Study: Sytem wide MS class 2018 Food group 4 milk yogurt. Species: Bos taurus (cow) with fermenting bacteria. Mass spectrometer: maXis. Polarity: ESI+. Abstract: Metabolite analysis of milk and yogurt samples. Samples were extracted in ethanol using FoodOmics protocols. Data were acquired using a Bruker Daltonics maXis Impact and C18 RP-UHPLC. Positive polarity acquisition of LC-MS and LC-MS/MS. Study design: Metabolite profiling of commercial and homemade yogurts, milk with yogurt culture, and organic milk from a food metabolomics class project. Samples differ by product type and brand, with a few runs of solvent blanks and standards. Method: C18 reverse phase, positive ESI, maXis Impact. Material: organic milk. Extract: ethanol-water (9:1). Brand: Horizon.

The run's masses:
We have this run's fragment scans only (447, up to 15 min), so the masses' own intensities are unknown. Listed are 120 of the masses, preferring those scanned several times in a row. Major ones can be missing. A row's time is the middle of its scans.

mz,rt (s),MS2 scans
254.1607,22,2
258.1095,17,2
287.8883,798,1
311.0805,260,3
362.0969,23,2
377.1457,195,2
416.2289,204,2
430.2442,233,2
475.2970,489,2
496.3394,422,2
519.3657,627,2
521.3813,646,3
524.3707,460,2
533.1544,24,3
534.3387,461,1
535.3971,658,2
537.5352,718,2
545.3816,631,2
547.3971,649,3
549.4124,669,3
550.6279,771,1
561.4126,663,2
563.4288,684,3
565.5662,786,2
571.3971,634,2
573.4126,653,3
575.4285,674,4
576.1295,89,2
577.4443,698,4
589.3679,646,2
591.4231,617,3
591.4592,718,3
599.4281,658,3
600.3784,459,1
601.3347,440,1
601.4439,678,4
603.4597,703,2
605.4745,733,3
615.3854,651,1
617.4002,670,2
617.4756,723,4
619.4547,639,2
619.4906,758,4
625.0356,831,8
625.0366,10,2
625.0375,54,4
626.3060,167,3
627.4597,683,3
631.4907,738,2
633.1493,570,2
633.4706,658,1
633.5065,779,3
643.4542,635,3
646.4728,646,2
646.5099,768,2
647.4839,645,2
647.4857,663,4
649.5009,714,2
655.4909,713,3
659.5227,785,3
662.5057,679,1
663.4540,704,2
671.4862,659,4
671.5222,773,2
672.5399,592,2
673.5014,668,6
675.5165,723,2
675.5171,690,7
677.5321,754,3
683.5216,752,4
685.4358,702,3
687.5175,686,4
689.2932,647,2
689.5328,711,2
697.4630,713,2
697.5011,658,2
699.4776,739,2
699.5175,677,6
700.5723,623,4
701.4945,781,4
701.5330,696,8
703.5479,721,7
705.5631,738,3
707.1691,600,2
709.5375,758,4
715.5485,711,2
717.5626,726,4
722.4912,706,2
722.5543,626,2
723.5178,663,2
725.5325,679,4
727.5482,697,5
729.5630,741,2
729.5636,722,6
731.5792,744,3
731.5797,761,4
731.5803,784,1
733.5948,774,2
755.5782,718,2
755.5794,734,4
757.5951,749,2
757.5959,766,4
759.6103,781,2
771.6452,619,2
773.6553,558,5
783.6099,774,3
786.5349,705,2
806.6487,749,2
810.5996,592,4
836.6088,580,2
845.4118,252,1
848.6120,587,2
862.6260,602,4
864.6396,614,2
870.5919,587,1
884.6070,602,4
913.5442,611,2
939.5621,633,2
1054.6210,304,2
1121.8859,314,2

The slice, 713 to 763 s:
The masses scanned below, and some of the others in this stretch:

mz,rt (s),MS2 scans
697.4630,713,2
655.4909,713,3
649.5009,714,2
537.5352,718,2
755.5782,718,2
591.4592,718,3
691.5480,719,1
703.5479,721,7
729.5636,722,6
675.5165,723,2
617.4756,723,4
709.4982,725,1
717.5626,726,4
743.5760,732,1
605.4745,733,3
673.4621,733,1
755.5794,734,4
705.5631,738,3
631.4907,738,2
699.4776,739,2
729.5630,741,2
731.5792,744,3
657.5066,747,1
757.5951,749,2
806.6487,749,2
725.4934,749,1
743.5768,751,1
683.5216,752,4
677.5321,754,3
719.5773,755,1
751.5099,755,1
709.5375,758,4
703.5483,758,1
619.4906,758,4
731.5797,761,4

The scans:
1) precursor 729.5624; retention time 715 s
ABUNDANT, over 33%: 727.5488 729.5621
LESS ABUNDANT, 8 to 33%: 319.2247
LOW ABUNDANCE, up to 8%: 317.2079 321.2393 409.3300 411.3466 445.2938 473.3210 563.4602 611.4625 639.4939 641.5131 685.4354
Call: Ion formula probably C43H78NaO7+. A better scan would help confirm this.

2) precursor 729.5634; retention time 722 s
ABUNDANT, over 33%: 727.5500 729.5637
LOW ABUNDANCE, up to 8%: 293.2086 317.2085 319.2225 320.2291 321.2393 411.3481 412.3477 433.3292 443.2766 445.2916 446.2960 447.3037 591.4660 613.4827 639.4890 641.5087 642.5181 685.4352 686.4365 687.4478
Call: Ion formula probably C43H78NaO7+. A better scan would help confirm this.

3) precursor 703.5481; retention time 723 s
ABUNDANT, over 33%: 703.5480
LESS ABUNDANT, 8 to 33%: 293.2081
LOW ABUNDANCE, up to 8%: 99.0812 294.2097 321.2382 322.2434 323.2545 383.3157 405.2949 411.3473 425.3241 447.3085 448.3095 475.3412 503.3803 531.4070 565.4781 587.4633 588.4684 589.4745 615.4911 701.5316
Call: Ion formula probably C41H76NaO7+.
Peak formulas, by exact mass: 293.2081 C16H30NaO3+ | 321.2382 C18H34NaO3+ | 323.2545 C18H36NaO3+ | 383.3157 C23H43O4+ | 405.2949 C23H42NaO4+ | 411.3473 C25H47O4+ | 447.3085 C25H44NaO5+ | 565.4781 C33H66NaO5+ | 587.4633 C35H64NaO5+ | 615.4911 C37H68NaO5+ (C4H8O2 lost) | 703.5480 precursor

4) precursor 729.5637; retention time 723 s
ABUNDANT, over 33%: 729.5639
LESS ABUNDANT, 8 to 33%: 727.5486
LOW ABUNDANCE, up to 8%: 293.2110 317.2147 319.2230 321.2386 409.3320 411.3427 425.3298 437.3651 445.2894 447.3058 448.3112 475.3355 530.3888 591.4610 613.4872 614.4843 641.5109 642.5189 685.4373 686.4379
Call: Ion formula probably C43H78NaO7+. A better scan would help confirm this.
Peak formulas, by exact mass: 293.2110 C18H29O3+ | 319.2230 C18H32NaO3+ | 321.2386 C18H34NaO3+ | 409.3320 C25H45O4+ | 411.3427 C23H48NaO4+ | 445.2894 C25H42NaO5+ | 447.3058 C25H44NaO5+ | 614.4843 C37H67NaO5+• | 729.5639 precursor

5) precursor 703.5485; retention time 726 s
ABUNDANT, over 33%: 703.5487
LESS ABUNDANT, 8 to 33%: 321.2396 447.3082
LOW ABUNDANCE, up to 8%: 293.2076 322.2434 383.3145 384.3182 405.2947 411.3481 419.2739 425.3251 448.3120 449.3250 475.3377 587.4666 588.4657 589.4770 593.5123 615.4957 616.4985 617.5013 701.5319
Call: Ion formula probably C41H76NaO7+.
Peak formulas, by exact mass: 293.2076 C16H30NaO3+ | 321.2396 C18H34NaO3+ | 383.3145 C23H43O4+ | 405.2947 C23H42NaO4+ | 419.2739 C23H40NaO5+ | 425.3251 C25H45O5+ | 447.3082 C25H44NaO5+ | 449.3250 C27H45O5+ | 475.3377 C27H48NaO5+ | 589.4770 C35H66NaO5+ | 703.5487 precursor

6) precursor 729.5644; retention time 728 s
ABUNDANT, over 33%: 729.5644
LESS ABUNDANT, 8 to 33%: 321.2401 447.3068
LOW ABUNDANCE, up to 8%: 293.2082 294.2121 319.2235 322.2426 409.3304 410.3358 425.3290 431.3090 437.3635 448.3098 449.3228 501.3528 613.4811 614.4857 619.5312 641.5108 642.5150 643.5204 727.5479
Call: Ion formula probably C43H78NaO7+.
Peak formulas, by exact mass: 293.2082 C16H30NaO3+ | 319.2235 C18H32NaO3+ | 409.3304 C25H45O4+ | 437.3635 C27H49O4+ | 447.3068 C25H44NaO5+ | 501.3528 C29H50NaO5+ | 613.4811 C37H66NaO5+ | 619.5312 C39H71O5+ | 642.5150 C39H71NaO5+• | 729.5644 precursor

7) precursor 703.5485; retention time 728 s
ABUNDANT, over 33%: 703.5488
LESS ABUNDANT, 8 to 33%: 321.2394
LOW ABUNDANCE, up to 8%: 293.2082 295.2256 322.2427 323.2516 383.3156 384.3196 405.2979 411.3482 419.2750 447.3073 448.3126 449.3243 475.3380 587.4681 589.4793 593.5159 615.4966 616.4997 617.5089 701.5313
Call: Ion formula probably C41H76NaO7+.
Peak formulas, by exact mass: 293.2082 C16H30NaO3+ | 295.2256 C18H31O3+ | 321.2394 C18H34NaO3+ | 383.3156 C23H43O4+ | 419.2750 C23H40NaO5+ | 447.3073 C25H44NaO5+ | 475.3380 C27H48NaO5+ | 617.5089 C37H70NaO5+ (C4H6O2 lost) | 703.5488 precursor

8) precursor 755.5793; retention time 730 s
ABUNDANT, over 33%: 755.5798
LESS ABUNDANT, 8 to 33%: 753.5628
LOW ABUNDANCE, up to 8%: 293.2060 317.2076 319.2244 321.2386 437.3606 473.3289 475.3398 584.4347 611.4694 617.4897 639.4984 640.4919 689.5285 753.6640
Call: Ion formula probably C45H80NaO7+.

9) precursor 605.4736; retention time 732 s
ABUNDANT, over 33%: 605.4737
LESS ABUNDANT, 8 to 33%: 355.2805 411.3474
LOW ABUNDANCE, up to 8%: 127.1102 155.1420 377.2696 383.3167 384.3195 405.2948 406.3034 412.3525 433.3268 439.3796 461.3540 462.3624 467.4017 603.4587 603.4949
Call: Ion C35H66NaO6+, likely [M+Na]+ of C35H66O6; structure open.

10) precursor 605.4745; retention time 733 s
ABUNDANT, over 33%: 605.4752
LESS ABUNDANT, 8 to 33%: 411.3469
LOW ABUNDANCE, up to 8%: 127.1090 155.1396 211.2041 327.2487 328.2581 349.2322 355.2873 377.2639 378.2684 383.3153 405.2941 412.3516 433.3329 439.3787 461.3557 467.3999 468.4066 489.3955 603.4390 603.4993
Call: Composition C35H66NaO6+; not identified further. A better scan would help confirm this.

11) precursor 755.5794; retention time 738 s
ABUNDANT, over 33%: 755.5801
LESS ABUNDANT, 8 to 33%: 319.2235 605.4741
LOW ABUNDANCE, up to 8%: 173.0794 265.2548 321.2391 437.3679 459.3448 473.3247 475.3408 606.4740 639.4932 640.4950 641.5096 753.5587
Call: Ion formula probably C45H80NaO7+.
Peak formulas, by exact mass: 319.2235 C18H32NaO3+ | 321.2391 C18H34NaO3+ | 475.3408 C29H47O5+ | 639.4932 C39H68NaO5+ | 755.5801 precursor

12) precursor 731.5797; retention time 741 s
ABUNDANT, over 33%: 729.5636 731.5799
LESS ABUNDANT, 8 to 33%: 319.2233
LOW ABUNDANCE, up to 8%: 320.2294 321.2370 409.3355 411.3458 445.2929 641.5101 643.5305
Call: Ion formula probably C43H80NaO7+. Another ion of the same compound would help confirm this.

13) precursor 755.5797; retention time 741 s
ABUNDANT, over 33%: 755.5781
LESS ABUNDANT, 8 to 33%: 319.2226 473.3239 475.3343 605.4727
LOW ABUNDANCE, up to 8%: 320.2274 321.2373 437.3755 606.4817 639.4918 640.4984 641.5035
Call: Ion formula probably C45H80NaO7+.
Peak formulas, by exact mass: 319.2226 C18H32NaO3+ | 605.4727 C35H66NaO6+ | 639.4918 C39H68NaO5+ | 755.5781 precursor

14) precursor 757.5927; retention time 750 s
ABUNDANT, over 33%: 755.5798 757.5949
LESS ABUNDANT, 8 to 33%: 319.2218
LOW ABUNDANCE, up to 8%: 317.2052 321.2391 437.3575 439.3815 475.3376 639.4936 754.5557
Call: Ion formula probably C45H82NaO7+. A better scan would help confirm this.

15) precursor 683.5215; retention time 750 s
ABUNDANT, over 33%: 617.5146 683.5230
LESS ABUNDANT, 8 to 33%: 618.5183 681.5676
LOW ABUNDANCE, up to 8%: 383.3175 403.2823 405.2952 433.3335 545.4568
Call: Ion formula probably C41H72NaO6+.
Peak formulas, by exact mass: 405.2952 C23H42NaO4+ | 545.4568 C35H61O4+ | 617.5146 C39H69O5+ (C2H3NaO lost) | 683.5230 precursor

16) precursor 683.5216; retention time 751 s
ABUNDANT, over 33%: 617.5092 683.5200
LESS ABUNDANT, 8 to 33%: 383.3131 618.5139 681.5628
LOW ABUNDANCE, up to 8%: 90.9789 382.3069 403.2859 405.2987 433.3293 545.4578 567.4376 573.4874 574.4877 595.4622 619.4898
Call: Ion formula probably C41H72NaO6+.
Peak formulas, by exact mass: 90.9789 C3NaO2+ | 405.2987 C25H41O4+ | 545.4578 C35H61O4+ | 567.4376 C35H60NaO4+ | 573.4874 C37H65O4+ | 683.5200 precursor

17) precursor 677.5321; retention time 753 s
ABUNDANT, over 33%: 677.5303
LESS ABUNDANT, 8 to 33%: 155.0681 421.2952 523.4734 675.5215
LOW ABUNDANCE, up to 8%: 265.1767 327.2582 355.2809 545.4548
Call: Ion formula probably C39H74NaO7+.
Peak formulas, by exact mass: 155.0681 C6H12NaO3+ | 265.1767 C14H26NaO3+ | 355.2809 C19H40NaO4+ | 523.4734 C33H63O4+ | 545.4548 C33H62NaO4+ | 677.5303 precursor

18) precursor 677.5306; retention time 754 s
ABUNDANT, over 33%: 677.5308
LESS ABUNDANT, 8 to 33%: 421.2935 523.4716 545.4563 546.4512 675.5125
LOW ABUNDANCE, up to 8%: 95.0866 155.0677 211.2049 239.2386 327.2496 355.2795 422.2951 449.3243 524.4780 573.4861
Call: Ion formula probably C39H74NaO7+.
Peak formulas, by exact mass: 155.0677 C6H12NaO3+ | 211.2049 C14H27O+ | 327.2496 C17H36NaO4+ | 355.2795 C19H40NaO4+ | 421.2935 C23H42NaO5+ | 449.3243 C25H46NaO5+ | 523.4716 C33H63O4+ | 677.5308 precursor

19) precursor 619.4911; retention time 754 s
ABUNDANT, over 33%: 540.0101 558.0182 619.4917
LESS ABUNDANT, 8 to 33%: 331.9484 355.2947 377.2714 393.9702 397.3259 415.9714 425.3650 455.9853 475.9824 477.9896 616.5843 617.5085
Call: Composition C36H68NaO6+; not identified further. A better scan would help confirm this. Some main peaks are unassigned, so the spectrum may be mixed.

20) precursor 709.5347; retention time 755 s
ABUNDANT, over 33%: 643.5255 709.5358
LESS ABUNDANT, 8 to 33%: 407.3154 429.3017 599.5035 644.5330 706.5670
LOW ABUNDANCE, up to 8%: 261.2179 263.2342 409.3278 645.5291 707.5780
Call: Ion formula probably C43H74NaO6+.
Peak formulas, by exact mass: 261.2179 C16H30NaO+ | 263.2342 C16H32NaO+ | 407.3154 C25H43O4+ | 409.3278 C23H46NaO4+ | 599.5035 C39H67O4+ | 709.5358 precursor

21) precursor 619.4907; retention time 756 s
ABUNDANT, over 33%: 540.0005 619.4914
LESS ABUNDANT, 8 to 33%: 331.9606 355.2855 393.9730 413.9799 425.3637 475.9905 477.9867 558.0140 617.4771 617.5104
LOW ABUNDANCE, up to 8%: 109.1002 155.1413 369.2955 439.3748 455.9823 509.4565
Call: Composition C36H68NaO6+; not identified further.

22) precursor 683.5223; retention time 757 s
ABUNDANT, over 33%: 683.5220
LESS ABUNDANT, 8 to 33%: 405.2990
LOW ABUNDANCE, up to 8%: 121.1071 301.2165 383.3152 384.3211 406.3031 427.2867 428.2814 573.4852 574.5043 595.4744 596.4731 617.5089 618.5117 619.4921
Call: Ion formula probably C41H72NaO6+.
Peak formulas, by exact mass: 301.2165 C20H29O2+ | 383.3152 C23H43O4+ | 405.2990 C25H41O4+ | 574.5043 C39H67NaO+• | 596.4731 C37H65NaO4+• | 617.5089 C37H70NaO5+ (C4H2O lost) | 683.5220 precursor

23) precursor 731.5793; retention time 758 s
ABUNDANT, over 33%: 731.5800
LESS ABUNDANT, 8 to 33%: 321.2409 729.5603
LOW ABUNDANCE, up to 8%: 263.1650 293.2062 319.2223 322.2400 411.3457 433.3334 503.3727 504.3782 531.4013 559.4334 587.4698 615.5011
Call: Ion formula probably C43H80NaO7+.

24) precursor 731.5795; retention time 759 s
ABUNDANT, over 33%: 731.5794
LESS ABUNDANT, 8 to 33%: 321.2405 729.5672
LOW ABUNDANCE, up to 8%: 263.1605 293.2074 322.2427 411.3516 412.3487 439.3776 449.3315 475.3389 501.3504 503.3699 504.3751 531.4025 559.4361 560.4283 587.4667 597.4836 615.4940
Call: Ion formula probably C43H80NaO7+.

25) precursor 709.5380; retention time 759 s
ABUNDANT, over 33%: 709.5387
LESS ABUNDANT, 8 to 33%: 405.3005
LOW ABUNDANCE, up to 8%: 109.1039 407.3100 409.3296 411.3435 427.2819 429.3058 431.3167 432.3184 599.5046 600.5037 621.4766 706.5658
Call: Ion formula probably C43H74NaO6+.
Peak formulas, by exact mass: 405.3005 C25H41O4+ | 411.3435 C23H48NaO4+ | 431.3167 C27H43O4+ | 599.5046 C39H67O4+ | 709.5387 precursor

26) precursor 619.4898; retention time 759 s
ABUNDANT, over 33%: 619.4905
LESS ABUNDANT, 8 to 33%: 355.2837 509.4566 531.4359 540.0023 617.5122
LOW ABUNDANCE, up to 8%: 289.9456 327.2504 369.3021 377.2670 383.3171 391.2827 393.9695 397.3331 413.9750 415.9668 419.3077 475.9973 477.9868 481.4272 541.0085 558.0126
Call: Composition C36H68NaO6+; not identified further.

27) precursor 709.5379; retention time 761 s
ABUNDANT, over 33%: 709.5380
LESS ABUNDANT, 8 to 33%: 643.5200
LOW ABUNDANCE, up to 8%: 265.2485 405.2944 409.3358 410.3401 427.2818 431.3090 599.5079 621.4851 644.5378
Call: Ion formula probably C43H74NaO6+. A better scan would help confirm this.

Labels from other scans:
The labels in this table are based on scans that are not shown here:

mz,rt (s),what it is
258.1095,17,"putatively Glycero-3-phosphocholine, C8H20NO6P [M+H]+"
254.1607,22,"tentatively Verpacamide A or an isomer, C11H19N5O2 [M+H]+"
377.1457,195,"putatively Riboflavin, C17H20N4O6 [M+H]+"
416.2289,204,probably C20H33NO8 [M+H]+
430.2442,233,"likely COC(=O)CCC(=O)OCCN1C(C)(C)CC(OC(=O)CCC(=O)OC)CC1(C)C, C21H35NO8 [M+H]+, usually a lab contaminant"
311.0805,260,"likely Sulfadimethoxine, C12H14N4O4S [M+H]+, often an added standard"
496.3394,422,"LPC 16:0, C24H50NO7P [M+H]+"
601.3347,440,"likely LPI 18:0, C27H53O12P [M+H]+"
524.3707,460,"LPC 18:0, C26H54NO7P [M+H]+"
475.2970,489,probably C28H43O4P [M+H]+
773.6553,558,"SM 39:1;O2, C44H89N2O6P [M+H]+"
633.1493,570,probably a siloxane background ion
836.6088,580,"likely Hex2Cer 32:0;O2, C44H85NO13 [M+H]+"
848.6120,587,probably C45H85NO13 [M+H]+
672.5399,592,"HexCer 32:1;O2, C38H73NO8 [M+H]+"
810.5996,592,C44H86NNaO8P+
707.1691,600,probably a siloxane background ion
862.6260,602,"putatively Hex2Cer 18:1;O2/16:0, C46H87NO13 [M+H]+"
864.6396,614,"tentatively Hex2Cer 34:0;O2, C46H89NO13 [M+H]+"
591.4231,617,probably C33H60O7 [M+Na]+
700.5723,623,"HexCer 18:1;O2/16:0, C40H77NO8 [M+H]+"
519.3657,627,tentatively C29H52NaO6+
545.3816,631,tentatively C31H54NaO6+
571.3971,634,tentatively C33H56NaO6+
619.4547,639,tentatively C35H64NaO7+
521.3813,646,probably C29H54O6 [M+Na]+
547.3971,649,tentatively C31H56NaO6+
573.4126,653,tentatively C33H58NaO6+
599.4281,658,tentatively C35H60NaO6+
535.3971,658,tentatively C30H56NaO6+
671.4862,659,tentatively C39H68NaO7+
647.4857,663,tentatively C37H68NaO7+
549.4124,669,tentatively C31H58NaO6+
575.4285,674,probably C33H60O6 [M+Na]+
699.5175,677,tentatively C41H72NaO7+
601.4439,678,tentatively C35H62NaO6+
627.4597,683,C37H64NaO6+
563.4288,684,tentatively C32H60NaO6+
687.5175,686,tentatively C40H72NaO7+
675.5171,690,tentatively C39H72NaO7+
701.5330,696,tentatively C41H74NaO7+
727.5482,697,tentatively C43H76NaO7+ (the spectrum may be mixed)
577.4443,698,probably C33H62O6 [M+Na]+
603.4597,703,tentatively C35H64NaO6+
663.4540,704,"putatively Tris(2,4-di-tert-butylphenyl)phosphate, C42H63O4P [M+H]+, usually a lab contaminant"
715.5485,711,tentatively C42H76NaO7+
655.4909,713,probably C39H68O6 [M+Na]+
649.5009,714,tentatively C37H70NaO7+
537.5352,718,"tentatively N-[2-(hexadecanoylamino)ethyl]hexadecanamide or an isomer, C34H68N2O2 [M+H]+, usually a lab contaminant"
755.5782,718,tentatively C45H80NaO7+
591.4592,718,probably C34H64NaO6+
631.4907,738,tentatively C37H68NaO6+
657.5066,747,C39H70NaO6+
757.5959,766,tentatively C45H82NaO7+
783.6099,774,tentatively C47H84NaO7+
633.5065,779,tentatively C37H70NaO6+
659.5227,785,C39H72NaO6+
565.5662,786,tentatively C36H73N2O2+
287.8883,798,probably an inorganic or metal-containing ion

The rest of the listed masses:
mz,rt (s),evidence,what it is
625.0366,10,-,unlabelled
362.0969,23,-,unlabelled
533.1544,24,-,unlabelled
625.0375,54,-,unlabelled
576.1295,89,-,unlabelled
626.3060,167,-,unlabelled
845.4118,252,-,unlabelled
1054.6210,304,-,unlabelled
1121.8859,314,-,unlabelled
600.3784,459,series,"probably an ethoxylated polymer, in a series 44.026 Da apart in neutral mass"
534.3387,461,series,"probably an ethoxylated polymer, in a series 44.026 Da apart in neutral mass"
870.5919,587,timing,probably [M+Na]+ of the molecule that gives 848.6120 (C45H85NO13)
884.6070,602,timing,probably [M+Na]+ of the molecule that gives 862.6260 (putatively Hex2Cer 18:1;O2/16:0)
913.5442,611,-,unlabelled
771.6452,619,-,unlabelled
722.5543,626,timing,probably [M+Na]+ of the molecule that gives 700.5723 (HexCer 18:1;O2/16:0)
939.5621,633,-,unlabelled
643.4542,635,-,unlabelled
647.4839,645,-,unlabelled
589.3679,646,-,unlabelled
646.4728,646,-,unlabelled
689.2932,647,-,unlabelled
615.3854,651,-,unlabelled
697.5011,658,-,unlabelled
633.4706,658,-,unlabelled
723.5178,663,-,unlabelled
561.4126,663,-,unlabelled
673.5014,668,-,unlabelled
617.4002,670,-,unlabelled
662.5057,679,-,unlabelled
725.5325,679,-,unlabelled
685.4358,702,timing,"probably [M+Na]+ of the molecule that gives 663.4540 (putatively Tris(2,4-di-tert-butylphenyl)phosphate), usually a lab contaminant"
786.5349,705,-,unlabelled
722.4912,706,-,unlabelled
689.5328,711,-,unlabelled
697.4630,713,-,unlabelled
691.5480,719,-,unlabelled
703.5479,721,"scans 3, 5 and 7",tentatively C41H76NaO7+
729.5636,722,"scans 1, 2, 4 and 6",tentatively C43H78NaO7+
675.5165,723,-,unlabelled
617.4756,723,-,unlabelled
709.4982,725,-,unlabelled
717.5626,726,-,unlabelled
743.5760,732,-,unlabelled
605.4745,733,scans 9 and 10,probably C35H66O6 [M+Na]+
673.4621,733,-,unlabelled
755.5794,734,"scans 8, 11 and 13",tentatively C45H80NaO7+
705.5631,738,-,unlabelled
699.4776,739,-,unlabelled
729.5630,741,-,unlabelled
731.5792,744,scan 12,tentatively C43H80NaO7+
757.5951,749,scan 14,tentatively C45H82NaO7+
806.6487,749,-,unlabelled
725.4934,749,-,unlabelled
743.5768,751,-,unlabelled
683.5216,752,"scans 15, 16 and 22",tentatively C41H72NaO6+
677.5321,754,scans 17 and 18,tentatively C39H74NaO7+
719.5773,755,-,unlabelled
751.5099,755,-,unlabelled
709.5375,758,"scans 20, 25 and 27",tentatively C43H74NaO6+
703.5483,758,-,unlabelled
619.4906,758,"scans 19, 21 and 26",probably C36H68NaO6+ (the spectrum may be mixed)
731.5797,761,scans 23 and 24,tentatively C43H80NaO7+
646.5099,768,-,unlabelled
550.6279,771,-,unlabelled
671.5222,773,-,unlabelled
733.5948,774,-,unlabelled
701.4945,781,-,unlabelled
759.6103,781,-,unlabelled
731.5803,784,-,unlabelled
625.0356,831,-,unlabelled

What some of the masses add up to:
- At 587 s, 2 masses probably come from one molecule, C45H85NO13: 848.6120 [M+H]+ and 870.5919 [M+Na]+.
- At 602 s, 2 masses probably come from one molecule, putatively Hex2Cer 18:1;O2/16:0 (C46H87NO13): 862.6260 [M+H]+ and 884.6070 [M+Na]+.
- At 623 s, 2 masses probably come from one molecule, HexCer 18:1;O2/16:0 (C40H77NO8): 700.5723 [M+H]+ and 722.5543 [M+Na]+.
- At 704 s, 2 masses probably come from one molecule, putatively Tris(2,4-di-tert-butylphenyl)phosphate (C42H63O4P), usually a lab contaminant: 663.4540 [M+H]+ and 685.4358 [M+Na]+.